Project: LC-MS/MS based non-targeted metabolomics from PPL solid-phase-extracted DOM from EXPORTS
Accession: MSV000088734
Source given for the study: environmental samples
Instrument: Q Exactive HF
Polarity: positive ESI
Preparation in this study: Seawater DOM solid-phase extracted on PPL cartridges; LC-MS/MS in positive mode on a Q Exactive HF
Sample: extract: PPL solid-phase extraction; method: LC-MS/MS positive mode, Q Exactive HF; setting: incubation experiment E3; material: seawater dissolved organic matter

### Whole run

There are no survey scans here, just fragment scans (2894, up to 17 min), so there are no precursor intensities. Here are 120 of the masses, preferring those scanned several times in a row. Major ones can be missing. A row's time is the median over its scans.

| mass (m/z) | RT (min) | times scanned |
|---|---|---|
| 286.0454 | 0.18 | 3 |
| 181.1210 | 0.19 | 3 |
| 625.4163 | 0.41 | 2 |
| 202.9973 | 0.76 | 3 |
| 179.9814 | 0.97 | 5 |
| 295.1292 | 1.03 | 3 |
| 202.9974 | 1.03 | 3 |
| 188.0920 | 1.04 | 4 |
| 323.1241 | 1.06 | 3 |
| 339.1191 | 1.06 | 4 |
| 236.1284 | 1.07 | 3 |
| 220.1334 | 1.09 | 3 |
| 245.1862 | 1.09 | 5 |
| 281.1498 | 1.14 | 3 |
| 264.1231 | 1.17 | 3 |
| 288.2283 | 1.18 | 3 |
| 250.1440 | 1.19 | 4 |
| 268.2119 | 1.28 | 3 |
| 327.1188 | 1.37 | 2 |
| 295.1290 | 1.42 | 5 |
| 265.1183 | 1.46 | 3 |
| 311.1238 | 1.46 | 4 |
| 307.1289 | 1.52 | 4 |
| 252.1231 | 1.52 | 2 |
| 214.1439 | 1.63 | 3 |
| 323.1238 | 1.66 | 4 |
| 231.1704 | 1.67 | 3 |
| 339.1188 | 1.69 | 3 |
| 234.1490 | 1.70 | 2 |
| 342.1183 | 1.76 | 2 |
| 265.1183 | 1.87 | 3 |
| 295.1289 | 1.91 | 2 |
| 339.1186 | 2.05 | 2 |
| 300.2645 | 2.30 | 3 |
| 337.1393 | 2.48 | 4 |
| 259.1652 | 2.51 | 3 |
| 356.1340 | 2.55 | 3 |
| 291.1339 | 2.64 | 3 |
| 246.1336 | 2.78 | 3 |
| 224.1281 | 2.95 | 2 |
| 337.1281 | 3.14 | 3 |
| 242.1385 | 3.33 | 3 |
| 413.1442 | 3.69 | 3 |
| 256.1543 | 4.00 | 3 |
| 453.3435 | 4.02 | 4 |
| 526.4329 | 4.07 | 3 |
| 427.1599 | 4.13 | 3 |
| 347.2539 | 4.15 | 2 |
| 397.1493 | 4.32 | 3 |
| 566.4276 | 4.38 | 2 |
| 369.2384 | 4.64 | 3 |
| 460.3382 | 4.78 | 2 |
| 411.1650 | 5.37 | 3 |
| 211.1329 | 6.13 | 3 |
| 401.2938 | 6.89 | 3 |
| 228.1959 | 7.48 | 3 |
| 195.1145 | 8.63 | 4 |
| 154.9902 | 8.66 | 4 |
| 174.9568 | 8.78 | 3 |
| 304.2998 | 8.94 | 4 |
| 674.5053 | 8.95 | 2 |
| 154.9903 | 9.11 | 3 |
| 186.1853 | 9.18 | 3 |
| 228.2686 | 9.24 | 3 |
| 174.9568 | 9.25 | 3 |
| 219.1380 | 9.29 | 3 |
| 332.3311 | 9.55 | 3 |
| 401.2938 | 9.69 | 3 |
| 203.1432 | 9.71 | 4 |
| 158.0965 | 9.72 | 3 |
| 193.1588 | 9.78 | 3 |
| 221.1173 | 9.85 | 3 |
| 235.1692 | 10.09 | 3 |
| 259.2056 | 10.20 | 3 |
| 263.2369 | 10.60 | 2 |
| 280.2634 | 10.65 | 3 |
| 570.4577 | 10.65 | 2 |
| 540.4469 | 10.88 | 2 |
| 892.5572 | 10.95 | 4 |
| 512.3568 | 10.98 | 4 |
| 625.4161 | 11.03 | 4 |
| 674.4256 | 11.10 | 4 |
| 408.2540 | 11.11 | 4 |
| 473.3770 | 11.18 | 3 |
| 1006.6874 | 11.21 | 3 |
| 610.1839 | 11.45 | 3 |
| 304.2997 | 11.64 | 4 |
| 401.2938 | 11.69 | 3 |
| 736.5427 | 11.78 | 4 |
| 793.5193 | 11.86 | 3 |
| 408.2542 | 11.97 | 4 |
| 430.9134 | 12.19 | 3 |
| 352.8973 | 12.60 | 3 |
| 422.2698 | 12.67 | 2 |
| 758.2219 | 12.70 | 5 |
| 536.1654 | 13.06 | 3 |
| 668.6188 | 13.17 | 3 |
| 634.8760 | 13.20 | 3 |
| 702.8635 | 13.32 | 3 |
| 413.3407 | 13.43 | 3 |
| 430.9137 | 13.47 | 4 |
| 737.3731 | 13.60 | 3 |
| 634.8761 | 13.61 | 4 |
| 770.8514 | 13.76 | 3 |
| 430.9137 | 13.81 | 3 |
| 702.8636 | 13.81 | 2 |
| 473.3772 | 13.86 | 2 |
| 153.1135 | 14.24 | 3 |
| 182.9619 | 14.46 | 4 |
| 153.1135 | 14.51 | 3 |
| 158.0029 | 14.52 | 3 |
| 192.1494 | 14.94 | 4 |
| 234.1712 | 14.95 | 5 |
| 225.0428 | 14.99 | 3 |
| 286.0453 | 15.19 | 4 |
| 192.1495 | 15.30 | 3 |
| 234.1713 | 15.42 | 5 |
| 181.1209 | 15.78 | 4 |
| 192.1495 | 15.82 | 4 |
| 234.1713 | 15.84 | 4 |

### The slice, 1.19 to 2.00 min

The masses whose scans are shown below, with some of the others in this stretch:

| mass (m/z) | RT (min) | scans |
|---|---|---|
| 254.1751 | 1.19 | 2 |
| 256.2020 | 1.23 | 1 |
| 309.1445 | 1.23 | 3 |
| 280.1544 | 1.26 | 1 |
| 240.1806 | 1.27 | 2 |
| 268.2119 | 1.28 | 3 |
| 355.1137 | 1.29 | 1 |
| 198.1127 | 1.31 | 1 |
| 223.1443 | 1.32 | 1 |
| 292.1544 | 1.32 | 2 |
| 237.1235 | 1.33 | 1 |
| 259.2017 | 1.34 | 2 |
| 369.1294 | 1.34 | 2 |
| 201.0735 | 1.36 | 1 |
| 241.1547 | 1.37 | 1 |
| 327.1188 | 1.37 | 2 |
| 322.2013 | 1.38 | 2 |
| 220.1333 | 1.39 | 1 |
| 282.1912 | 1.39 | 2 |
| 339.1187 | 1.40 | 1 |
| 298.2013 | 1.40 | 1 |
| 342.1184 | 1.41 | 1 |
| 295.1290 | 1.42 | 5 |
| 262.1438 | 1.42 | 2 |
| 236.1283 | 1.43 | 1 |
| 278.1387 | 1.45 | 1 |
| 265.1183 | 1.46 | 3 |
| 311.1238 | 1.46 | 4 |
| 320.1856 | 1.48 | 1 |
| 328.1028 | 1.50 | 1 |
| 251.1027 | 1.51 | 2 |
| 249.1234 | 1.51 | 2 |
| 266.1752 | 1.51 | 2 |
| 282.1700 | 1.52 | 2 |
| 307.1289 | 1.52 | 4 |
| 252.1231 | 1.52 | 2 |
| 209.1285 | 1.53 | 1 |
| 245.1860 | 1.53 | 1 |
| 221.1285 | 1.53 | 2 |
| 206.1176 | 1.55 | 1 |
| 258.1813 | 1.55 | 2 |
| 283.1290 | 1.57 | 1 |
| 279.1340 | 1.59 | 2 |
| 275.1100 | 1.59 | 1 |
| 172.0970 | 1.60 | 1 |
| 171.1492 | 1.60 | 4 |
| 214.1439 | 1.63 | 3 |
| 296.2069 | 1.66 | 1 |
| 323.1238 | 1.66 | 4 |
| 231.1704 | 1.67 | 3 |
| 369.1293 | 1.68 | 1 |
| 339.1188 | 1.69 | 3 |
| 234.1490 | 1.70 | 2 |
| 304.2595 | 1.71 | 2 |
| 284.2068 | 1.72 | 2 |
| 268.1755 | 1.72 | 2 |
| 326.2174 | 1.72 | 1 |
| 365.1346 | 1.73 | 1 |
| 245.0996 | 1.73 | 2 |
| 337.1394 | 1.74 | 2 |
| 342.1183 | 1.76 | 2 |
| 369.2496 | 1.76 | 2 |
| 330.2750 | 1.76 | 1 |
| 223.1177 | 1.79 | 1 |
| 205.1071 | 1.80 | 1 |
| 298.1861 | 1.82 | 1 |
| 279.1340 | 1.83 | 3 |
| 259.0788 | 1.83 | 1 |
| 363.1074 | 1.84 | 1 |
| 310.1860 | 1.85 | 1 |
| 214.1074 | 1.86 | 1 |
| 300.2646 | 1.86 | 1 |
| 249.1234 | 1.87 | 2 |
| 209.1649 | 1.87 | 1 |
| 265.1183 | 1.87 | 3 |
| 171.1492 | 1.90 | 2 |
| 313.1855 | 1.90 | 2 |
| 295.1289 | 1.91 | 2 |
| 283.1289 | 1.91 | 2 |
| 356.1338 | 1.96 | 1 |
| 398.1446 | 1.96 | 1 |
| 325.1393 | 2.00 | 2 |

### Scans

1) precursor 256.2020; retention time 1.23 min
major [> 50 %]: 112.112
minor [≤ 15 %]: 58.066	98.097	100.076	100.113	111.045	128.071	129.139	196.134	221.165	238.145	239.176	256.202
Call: Composition C13H26N3O2+; not identified further. Estimated probability 0.95.
Peaks: 58.066 = C3H8N+ | 98.097 = C6H12N+ | 100.076 = C5H10NO+ | 100.113 = C6H14N+ | 112.112 = C7H14N+ | 128.071 = C6H10NO2+ | 239.176 = C13H23N2O2+ (loss of NH3) | 256.202 = precursor

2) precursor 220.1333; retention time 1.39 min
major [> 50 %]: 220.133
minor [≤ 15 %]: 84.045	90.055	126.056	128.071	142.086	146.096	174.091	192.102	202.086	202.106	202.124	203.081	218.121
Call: Tentative composition C13H18NO2+. Estimated probability 0.83.
Peaks: 84.045 = C4H6NO+ | 90.055 = C3H8NO2+ | 126.056 = C6H8NO2+ (loss of C7H10) | 128.071 = C6H10NO2+ (loss of C7H8) | 142.086 = C7H12NO2+ (loss of C6H6) | 146.096 = C10H12N+ (loss of C3H6O2) | 174.091 = C11H12NO+ (loss of C2H6O) | 192.102 = C11H14NO2+ (loss of C2H4) | 220.133 = precursor

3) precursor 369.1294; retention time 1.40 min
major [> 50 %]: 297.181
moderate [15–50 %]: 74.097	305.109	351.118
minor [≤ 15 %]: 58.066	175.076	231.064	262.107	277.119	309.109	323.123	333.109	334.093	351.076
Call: Mass differences fit C2H4O2 to 309.109. Low-mass fragments fit 74.097 C4H12N+.

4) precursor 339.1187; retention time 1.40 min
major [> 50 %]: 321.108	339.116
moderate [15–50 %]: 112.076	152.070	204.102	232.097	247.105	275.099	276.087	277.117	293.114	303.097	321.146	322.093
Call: Mass differences fit NH3 to 322.093, CH2O2 to 293.114. Low-mass fragments fit 112.076 C6H10NO+.

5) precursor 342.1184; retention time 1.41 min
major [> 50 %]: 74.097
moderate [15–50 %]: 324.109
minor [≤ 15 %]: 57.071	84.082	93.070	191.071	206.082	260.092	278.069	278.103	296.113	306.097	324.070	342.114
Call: Ion C15H20NO8+, likely [M+H]+ of C15H19NO8; structure open. Estimated probability 0.83.
Peaks: 57.071 = C4H9+ | 74.097 = C4H12N+ | 84.082 = C5H10N+ | 93.070 = C7H9+ | 191.071 = C11H11O3+ | 206.082 = C11H12NO3+ | 260.092 = C14H14NO4+ | 278.103 = C14H16NO5+ (loss of CH2O2 + H2O) | 306.097 = C15H16NO6+ (loss of 2 H2O) | 324.109 = C15H18NO7+ (loss of H2O)

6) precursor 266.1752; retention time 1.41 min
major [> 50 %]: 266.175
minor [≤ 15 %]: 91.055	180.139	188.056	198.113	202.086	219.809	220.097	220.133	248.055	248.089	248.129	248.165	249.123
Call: Ion C15H24NO3+, likely [M+H]+ of C15H23NO3; structure open. Estimated probability 0.89.
Peaks: 91.055 = C7H7+ | 180.139 = C11H18NO+ (loss of C4H6O2) | 198.113 = C10H16NO3+ (loss of C5H8) | 220.133 = C13H18NO2+ (loss of C2H6O) | 248.165 = C15H22NO2+ (loss of H2O) | 266.175 = precursor
Structure candidates for C15H23NO3 [M+H]+, most likely first: Etilefrine pivalate, CCNCC(O)c1cccc(OC(=O)C(C)(C)C)c1 0.17 | something else 0.83

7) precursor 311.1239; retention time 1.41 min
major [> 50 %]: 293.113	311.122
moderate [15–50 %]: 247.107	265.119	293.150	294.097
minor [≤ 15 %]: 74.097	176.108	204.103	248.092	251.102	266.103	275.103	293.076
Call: Mass differences fit NH3 to 294.097, H2O to 293.113, CH2O2 to 265.119, CH2O2 + H2O to 247.107. Low-mass fragments fit 74.097 C4H12N+.

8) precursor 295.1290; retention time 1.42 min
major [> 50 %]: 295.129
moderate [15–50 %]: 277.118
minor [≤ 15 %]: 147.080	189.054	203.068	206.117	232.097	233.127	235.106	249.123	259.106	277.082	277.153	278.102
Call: Composition C14H19N2O5+; not identified further. Estimated probability 1.00.
Peaks: 147.080 = C10H11O+ | 206.117 = C12H16NO2+ (loss of C2H3NO3) | 232.097 = C13H14NO3+ (loss of CH5NO2) | 249.123 = C13H17N2O3+ (loss of CH2O2) | 278.102 = C14H16NO5+ (loss of NH3) | 295.129 = precursor

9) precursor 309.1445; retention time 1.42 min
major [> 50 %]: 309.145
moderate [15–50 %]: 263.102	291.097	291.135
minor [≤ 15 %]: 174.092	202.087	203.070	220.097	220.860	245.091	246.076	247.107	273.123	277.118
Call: Composition C15H21N2O5+; not identified further. Estimated probability 0.99.
Peaks: 174.092 = C11H12NO+ | 202.087 = C12H12NO2+ | 203.070 = C12H11O3+ | 220.097 = C12H14NO3+ (loss of C3H7NO2) | 246.076 = C13H12NO4+ | 273.123 = C15H17N2O3+ (loss of 2 H2O) | 291.135 = C15H19N2O4+ (loss of H2O) | 309.145 = precursor

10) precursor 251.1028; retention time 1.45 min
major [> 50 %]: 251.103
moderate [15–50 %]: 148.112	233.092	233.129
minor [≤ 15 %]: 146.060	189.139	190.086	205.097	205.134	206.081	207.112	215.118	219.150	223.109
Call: Composition C12H15N2O4+; not identified further. Estimated probability 0.98.
Peaks: 146.060 = C9H8NO+ | 148.112 = C10H14N+ | 190.086 = C11H12NO2+ (loss of CH3NO2) | 205.097 = C11H13N2O2+ (loss of CH2O2) | 206.081 = C11H12NO3+ (loss of CH3NO) | 223.109 = C11H15N2O3+ (loss of CO) | 233.092 = C12H13N2O3+ (loss of H2O) | 251.103 = precursor

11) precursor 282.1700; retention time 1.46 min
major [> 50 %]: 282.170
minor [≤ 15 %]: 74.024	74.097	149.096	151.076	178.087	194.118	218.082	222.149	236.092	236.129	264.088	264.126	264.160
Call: Ion C15H24NO4+, likely [M+H]+ of C15H23NO4; structure open. Estimated probability 0.78.
Peaks: 74.024 = C2H4NO2+ | 74.097 = C4H12N+ | 149.096 = C10H13O+ | 151.076 = C9H11O2+ | 178.087 = C10H12NO2+ | 194.118 = C11H16NO2+ (loss of C4H8O2) | 222.149 = C13H20NO2+ (loss of C2H4O2) | 236.129 = C13H18NO3+ (loss of C2H6O) | 264.160 = C15H22NO3+ (loss of H2O) | 282.170 = precursor

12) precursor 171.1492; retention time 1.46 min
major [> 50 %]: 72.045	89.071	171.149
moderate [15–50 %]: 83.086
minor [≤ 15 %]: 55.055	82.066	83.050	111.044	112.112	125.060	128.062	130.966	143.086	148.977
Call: Ion C9H19N2O+, likely [M+H]+ of C9H18N2O; structure open. Estimated probability 0.89.
Peaks: 55.055 = C4H7+ | 72.045 = C3H6NO+ (loss of C6H13N) | 83.086 = C6H11+ (loss of C3H8N2O) | 89.071 = C3H9N2O+ (loss of C6H10) | 171.149 = precursor
Structure candidates for C9H18N2O [M+H]+, most likely first: 3-Cyclohexyl-1,1-dimethylurea, CN(C)C(=O)NC1CCCCC1 0.14 | something else 0.86

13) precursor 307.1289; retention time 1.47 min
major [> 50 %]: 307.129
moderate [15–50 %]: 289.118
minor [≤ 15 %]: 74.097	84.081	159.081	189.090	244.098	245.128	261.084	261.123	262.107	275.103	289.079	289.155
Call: Composition C15H19N2O5+; not identified further. Estimated probability 0.97.
Peaks: 74.097 = C4H12N+ | 84.081 = C5H10N+ | 159.081 = C11H11O+ | 244.098 = C14H14NO3+ (loss of CH5NO2) | 245.128 = C14H17N2O2+ (loss of CH2O3) | 275.103 = C14H15N2O4+ (loss of CH4O) | 307.129 = precursor

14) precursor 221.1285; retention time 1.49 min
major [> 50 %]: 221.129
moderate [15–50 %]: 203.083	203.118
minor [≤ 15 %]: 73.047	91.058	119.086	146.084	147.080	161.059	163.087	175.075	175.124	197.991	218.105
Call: Ion C12H17N2O2+, likely [M+H]+ of C12H16N2O2; structure open. Estimated probability 0.81.
Peaks: 119.086 = C9H11+ | 146.084 = C9H10N2+• | 147.080 = C10H11O+ (loss of C2H6N2O) | 163.087 = C9H11N2O+ (loss of C3H6O) | 175.075 = C11H11O2+ (loss of CH6N2) | 175.124 = C11H15N2+ (loss of CH2O2) | 203.118 = C12H15N2O+ (loss of H2O) | 221.129 = precursor

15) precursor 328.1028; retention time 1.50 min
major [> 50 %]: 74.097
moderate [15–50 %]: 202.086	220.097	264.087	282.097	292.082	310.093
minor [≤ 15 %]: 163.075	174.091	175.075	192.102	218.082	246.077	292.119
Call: Ion C14H18NO8+, likely [M+H]+ of C14H17NO8; structure open. Estimated probability 0.92.
Peaks: 74.097 = C4H12N+ | 163.075 = C10H11O2+ | 175.075 = C11H11O2+ | 192.102 = C11H14NO2+ | 202.086 = C12H12NO2+ | 218.082 = C12H12NO3+ | 220.097 = C12H14NO3+ | 246.077 = C13H12NO4+ | 264.087 = C13H14NO5+ (loss of CH2O2 + H2O) | 292.082 = C14H14NO6+ (loss of 2 H2O) | 310.093 = C14H16NO7+ (loss of H2O)

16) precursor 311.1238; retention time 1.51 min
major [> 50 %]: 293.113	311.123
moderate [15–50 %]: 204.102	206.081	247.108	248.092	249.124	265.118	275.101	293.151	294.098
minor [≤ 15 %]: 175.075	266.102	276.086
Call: Mass differences fit NH3 to 294.098, H2O to 293.113, CH2O2 to 265.118, CH2O2 + H2O to 247.108.

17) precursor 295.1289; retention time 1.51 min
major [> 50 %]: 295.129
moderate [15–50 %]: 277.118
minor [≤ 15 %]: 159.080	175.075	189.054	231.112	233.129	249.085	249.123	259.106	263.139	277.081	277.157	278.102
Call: Ion C14H19N2O5+, likely [M+H]+ of C14H18N2O5; structure open. Estimated probability 0.89.
Peaks: 159.080 = C11H11O+ | 175.075 = C11H11O2+ | 233.129 = C13H17N2O2+ (loss of CH2O3) | 249.123 = C13H17N2O3+ (loss of CH2O2) | 278.102 = C14H16NO5+ (loss of NH3) | 295.129 = precursor

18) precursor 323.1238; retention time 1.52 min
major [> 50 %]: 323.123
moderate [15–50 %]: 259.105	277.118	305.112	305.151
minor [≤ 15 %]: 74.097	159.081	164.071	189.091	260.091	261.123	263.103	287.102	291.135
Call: Composition C15H19N2O6+; not identified further. Estimated probability 0.99.
Peaks: 74.097 = C4H12N+ | 159.081 = C11H11O+ | 164.071 = C9H10NO2+ | 189.091 = C12H13O2+ | 259.105 = C11H17NO6+• | 263.103 = C13H15N2O4+ (loss of C2H4O2) | 277.118 = C14H17N2O4+ (loss of CH2O2) | 323.123 = precursor

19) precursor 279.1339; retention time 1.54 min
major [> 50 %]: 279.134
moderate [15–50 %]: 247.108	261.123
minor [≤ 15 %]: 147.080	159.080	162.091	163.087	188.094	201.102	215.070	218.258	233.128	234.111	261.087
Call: Tentative composition C14H19N2O4+. Estimated probability 0.76.
Peaks: 147.080 = C10H11O+ | 159.080 = C11H11O+ | 162.091 = C10H12NO+ | 163.087 = C9H11N2O+ | 201.102 = C12H13N2O+ (loss of C2H6O3) | 215.070 = C13H11O3+ | 233.128 = C13H17N2O2+ (loss of CH2O2) | 247.108 = C13H15N2O3+ (loss of CH4O) | 279.134 = precursor

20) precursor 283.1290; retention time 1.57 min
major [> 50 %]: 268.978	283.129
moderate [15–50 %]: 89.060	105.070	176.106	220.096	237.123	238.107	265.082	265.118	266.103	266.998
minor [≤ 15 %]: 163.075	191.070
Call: Tentative composition C13H19N2O5+.

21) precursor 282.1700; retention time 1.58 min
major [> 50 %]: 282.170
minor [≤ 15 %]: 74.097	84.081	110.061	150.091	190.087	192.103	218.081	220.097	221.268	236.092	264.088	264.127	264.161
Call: Ion C15H24NO4+, likely [M+H]+ of C15H23NO4; structure open. Estimated probability 0.79.
Peaks: 74.097 = C4H12N+ | 84.081 = C5H10N+ | 110.061 = C6H8NO+ | 150.091 = C9H12NO+ | 192.103 = C11H14NO2+ (loss of C4H10O2) | 220.097 = C12H14NO3+ | 264.161 = C15H22NO3+ (loss of H2O) | 282.170 = precursor

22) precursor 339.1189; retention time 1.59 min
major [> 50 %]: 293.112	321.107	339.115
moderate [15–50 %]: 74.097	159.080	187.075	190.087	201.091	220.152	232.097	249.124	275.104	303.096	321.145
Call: Ion C15H19N2O7+, likely [M+H]+ of C15H18N2O7; structure open.

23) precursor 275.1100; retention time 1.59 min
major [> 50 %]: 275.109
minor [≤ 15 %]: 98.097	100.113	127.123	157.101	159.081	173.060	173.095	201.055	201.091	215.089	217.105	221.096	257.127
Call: Mass differences fit C2H4O2 to 215.089. Low-mass fragments fit 127.123 C7H15N2+, 100.113 C6H14N+, 98.097 C6H12N+.

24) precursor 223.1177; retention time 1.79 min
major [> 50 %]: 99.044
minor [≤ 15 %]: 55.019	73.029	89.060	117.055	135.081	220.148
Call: Ion C9H19O6+, likely [M+H]+ of C9H18O6; structure open. Estimated probability 0.97.
Peaks: 55.019 = C3H3O+ | 73.029 = C3H5O2+ | 89.060 = C4H9O2+ | 99.044 = C5H7O2+
Structure candidates for C9H18O6 [M+H]+, most likely first: O=C(CCOCCOCCO)OCCO (in silico) 0.07 | O=C(CCO)OCCOCCOCCO (in silico) 0.07 | 2-[1,1-bis(2-hydroxyethoxy)prop-1-en-2-yloxy]ethanol, CC(OCCO)=C(OCCO)OCCO 0.05 | something else 0.81

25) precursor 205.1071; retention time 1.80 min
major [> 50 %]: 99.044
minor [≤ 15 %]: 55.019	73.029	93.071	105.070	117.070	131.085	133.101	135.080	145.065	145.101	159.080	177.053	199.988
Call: Tentative composition C9H17O5+. Estimated probability 0.57.
Peaks: 55.019 = C3H3O+ | 99.044 = C5H7O2+ | 105.070 = C8H9+

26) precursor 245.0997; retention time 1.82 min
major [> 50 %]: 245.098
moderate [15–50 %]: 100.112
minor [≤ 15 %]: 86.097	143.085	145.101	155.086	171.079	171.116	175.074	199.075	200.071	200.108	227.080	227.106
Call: Comes out with scan 24, and together they fit one molecule, C9H18O6, as [M+H]+ there and [M+Na]+ here. Without that clue: Low-mass fragments fit 155.086 C12H11+, 86.097 C5H12N+. Commonly read as 86.097 (leucine or isoleucine immonium), though other structures fit.

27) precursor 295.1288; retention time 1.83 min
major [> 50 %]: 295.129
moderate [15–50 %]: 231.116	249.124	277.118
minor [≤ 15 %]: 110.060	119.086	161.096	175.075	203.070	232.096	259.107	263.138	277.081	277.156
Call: Composition C14H19N2O5+; not identified further. Estimated probability 1.00.
Peaks: 110.060 = C6H8NO+ | 119.086 = C9H11+ | 161.096 = C11H13O+ | 175.075 = C11H11O2+ | 203.070 = C12H11O3+ (loss of C2H8N2O2) | 249.124 = C13H17N2O3+ (loss of CH2O2) | 295.129 = precursor

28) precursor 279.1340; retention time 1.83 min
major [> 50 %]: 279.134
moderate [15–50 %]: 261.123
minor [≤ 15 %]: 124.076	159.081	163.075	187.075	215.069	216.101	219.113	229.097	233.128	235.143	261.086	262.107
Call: Tentative composition C14H19N2O4+. Estimated probability 0.80.
Peaks: 124.076 = C7H10NO+ | 159.081 = C11H11O+ | 219.113 = C12H15N2O2+ (loss of C2H4O2) | 229.097 = C13H13N2O2+ | 279.134 = precursor

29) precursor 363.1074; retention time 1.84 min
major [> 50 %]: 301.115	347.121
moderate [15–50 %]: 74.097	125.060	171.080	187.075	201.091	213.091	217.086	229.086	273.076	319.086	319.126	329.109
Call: Tentative composition C18H19O8+.

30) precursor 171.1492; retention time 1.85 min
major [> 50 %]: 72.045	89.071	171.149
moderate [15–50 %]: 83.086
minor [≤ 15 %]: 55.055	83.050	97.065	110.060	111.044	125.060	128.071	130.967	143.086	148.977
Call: Ion C9H19N2O+, likely [M+H]+ of C9H18N2O; structure open. Estimated probability 0.88.
Peaks: 55.055 = C4H7+ | 72.045 = C3H6NO+ (loss of C6H13N) | 83.050 = C5H7O+ (loss of C4H12N2) | 83.086 = C6H11+ (loss of C3H8N2O) | 89.071 = C3H9N2O+ (loss of C6H10) | 97.065 = C6H9O+ (loss of C3H10N2) | 171.149 = precursor
Structure candidates for C9H18N2O [M+H]+, most likely first: 3-Cyclohexyl-1,1-dimethylurea, CN(C)C(=O)NC1CCCCC1 0.14 | something else 0.86

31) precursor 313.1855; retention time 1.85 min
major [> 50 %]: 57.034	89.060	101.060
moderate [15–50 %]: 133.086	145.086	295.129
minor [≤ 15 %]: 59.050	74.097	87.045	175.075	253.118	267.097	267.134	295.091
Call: Ion C13H29O8+, likely [M+H]+ of C13H28O8; structure open. Estimated probability 0.92. Class: Glycerolipids.
Peaks: 57.034 = C3H5O+ | 59.050 = C3H7O+ | 87.045 = C4H7O2+ | 89.060 = C4H9O2+ | 101.060 = C5H9O2+ | 133.086 = C6H13O3+ | 145.086 = C7H13O3+
Structure candidates for C13H28O8 [M+H]+, most likely first: OCCOCCOCCOCC(O)COCCOCCO (in silico) 0.13 | OCCOCCOCCOCC(CO)OCCOCCO 0.08 | OCCOCCOCC(COCCO)OCCOCCO 0.04 | pentaerythritol ethoxylate (3/4 EO/OH), OCCOCC(COCCO)(COCCO)COCCO 0.03 | something else 0.72

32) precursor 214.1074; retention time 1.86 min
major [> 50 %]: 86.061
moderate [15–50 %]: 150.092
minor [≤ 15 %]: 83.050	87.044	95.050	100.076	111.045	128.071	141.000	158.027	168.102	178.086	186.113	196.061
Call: Composition C10H16NO4+; not identified further. Estimated probability 1.00. Class: Carboxylic acids and derivatives.
Peaks: 83.050 = C5H7O+ | 86.061 = C4H8NO+ | 100.076 = C5H10NO+ | 111.045 = C6H7O2+ | 128.071 = C6H10NO2+ (loss of C4H6O2) | 150.092 = C9H12NO+ (loss of CH2O2 + H2O) | 168.102 = C9H14NO2+ (loss of CH2O2) | 178.086 = C10H12NO2+ (loss of 2 H2O) | 186.113 = C9H16NO3+ (loss of CO)

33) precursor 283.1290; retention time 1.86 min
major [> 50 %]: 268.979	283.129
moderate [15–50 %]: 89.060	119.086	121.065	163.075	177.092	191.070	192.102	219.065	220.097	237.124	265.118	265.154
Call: Tentative composition C13H19N2O5+. Estimated probability 0.55.
Peaks: 89.060 = C4H9O2+ | 119.086 = C9H11+ | 121.065 = C8H9O+ | 163.075 = C10H11O2+ | 177.092 = C11H13O2+ | 192.102 = C11H14NO2+ (loss of C2H5NO3) | 220.097 = C12H14NO3+ (loss of CH5NO2) | 237.124 = C12H17N2O3+ (loss of CH2O2) | 283.129 = precursor

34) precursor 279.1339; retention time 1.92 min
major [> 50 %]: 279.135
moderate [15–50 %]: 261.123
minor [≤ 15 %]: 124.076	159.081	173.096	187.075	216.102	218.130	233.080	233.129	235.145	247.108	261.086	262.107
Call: Tentative composition C14H19N2O4+. Estimated probability 0.80.
Peaks: 124.076 = C7H10NO+ | 159.081 = C11H11O+ | 173.096 = C12H13O+ | 187.075 = C12H11O2+ (loss of C2H8N2O2) | 216.102 = C13H14NO2+ (loss of CH5NO2) | 233.129 = C13H17N2O2+ (loss of CH2O2) | 235.145 = C13H19N2O2+ (loss of CO2) | 247.108 = C13H15N2O3+ (loss of CH4O) | 262.107 = C14H16NO4+ (loss of NH3) | 279.135 = precursor

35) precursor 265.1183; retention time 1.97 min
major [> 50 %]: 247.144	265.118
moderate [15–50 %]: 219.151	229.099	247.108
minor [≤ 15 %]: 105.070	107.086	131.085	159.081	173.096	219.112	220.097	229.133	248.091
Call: Tentative composition C13H17N2O4+.

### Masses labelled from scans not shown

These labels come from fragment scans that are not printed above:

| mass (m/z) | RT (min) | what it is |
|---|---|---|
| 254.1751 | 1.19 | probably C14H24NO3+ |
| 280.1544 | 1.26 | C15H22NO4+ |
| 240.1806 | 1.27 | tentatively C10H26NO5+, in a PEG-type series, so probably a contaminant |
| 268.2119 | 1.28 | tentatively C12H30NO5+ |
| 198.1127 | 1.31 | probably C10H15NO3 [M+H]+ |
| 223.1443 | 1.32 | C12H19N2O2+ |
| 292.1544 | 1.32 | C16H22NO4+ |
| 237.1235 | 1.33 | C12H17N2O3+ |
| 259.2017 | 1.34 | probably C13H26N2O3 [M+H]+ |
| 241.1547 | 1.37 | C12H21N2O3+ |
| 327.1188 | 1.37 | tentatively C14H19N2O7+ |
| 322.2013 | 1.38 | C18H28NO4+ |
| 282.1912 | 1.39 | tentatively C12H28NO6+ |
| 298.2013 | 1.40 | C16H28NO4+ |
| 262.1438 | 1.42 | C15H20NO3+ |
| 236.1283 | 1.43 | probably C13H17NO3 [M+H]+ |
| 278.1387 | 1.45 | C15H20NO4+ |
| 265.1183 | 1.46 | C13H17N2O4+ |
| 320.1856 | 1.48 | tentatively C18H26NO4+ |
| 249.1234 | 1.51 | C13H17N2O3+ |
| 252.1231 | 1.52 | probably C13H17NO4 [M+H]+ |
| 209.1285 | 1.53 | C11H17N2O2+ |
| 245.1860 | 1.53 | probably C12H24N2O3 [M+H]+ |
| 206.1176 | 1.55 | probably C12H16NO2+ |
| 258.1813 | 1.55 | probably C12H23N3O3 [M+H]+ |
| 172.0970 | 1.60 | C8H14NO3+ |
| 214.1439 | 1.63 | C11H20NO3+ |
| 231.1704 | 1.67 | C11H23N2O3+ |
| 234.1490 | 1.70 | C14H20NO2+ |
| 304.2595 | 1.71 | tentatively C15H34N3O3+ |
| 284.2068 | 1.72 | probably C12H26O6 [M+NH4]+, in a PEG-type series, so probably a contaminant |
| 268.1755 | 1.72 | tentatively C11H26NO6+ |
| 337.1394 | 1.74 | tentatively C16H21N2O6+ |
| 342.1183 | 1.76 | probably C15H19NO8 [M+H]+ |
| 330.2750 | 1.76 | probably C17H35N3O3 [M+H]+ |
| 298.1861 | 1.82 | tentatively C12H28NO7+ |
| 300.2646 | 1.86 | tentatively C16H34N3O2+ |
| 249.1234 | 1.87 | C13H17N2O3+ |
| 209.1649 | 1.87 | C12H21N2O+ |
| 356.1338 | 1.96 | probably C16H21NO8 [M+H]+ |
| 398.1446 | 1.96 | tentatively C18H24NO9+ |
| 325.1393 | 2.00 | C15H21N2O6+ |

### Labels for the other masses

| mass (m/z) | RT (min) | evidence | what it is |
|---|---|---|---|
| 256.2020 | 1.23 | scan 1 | C13H26N3O2+ |
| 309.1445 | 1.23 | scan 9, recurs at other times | C15H21N2O5+ (perhaps background, or a peak's tail) |
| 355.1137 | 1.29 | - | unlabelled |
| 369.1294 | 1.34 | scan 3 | unlabelled |
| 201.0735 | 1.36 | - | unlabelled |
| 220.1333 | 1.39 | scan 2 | tentatively C13H18NO2+ |
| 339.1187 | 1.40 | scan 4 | unlabelled |
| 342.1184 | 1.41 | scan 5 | probably C15H19NO8 [M+H]+ |
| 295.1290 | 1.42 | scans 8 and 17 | probably C14H18N2O5 [M+H]+ |
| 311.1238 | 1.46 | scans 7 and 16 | unlabelled |
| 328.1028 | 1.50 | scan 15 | probably C14H17NO8 [M+H]+ |
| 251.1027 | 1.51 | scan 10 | C12H15N2O4+ |
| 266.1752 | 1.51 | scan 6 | probably C15H23NO3 [M+H]+ |
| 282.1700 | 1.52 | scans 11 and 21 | probably C15H23NO4 [M+H]+ |
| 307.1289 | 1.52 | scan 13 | C15H19N2O5+ |
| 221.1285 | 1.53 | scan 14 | probably C12H16N2O2 [M+H]+ |
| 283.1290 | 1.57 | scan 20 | tentatively C13H19N2O5+ |
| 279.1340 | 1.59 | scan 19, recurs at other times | tentatively C14H19N2O4+ (perhaps background, or a peak's tail) |
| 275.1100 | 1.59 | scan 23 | unlabelled |
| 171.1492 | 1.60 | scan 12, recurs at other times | probably C9H18N2O [M+H]+ (perhaps background, or a peak's tail) |
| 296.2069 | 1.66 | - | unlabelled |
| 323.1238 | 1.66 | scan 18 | C15H19N2O6+ |
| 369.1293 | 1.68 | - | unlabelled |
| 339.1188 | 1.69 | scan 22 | probably C15H18N2O7 [M+H]+ |
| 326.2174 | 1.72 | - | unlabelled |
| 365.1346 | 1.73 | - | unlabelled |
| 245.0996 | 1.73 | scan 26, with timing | probably [M+Na]+ of the molecule that gives 223.1177 (C9H18O6) |
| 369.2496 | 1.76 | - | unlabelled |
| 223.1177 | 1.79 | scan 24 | probably C9H18O6 [M+H]+ |
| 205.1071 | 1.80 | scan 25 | tentatively C9H17O5+ |
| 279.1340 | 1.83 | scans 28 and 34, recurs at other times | tentatively C14H19N2O4+ (perhaps background, or a peak's tail) |
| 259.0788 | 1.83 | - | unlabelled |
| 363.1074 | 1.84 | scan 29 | tentatively C18H19O8+ |
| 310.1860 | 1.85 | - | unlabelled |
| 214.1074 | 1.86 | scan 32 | C10H16NO4+ |
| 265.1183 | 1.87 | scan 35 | tentatively C13H17N2O4+ |
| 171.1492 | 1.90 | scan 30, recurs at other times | probably C9H18N2O [M+H]+ (perhaps background, or a peak's tail) |
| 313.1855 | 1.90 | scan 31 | probably C13H28O8 [M+H]+ |
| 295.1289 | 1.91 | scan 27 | C14H19N2O5+ |
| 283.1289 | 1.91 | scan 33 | tentatively C13H19N2O5+ |

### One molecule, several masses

- At 1.79 min, 2 masses probably come from one molecule, C9H18O6: 223.1177 [M+H]+ and 245.0996 [M+Na]+.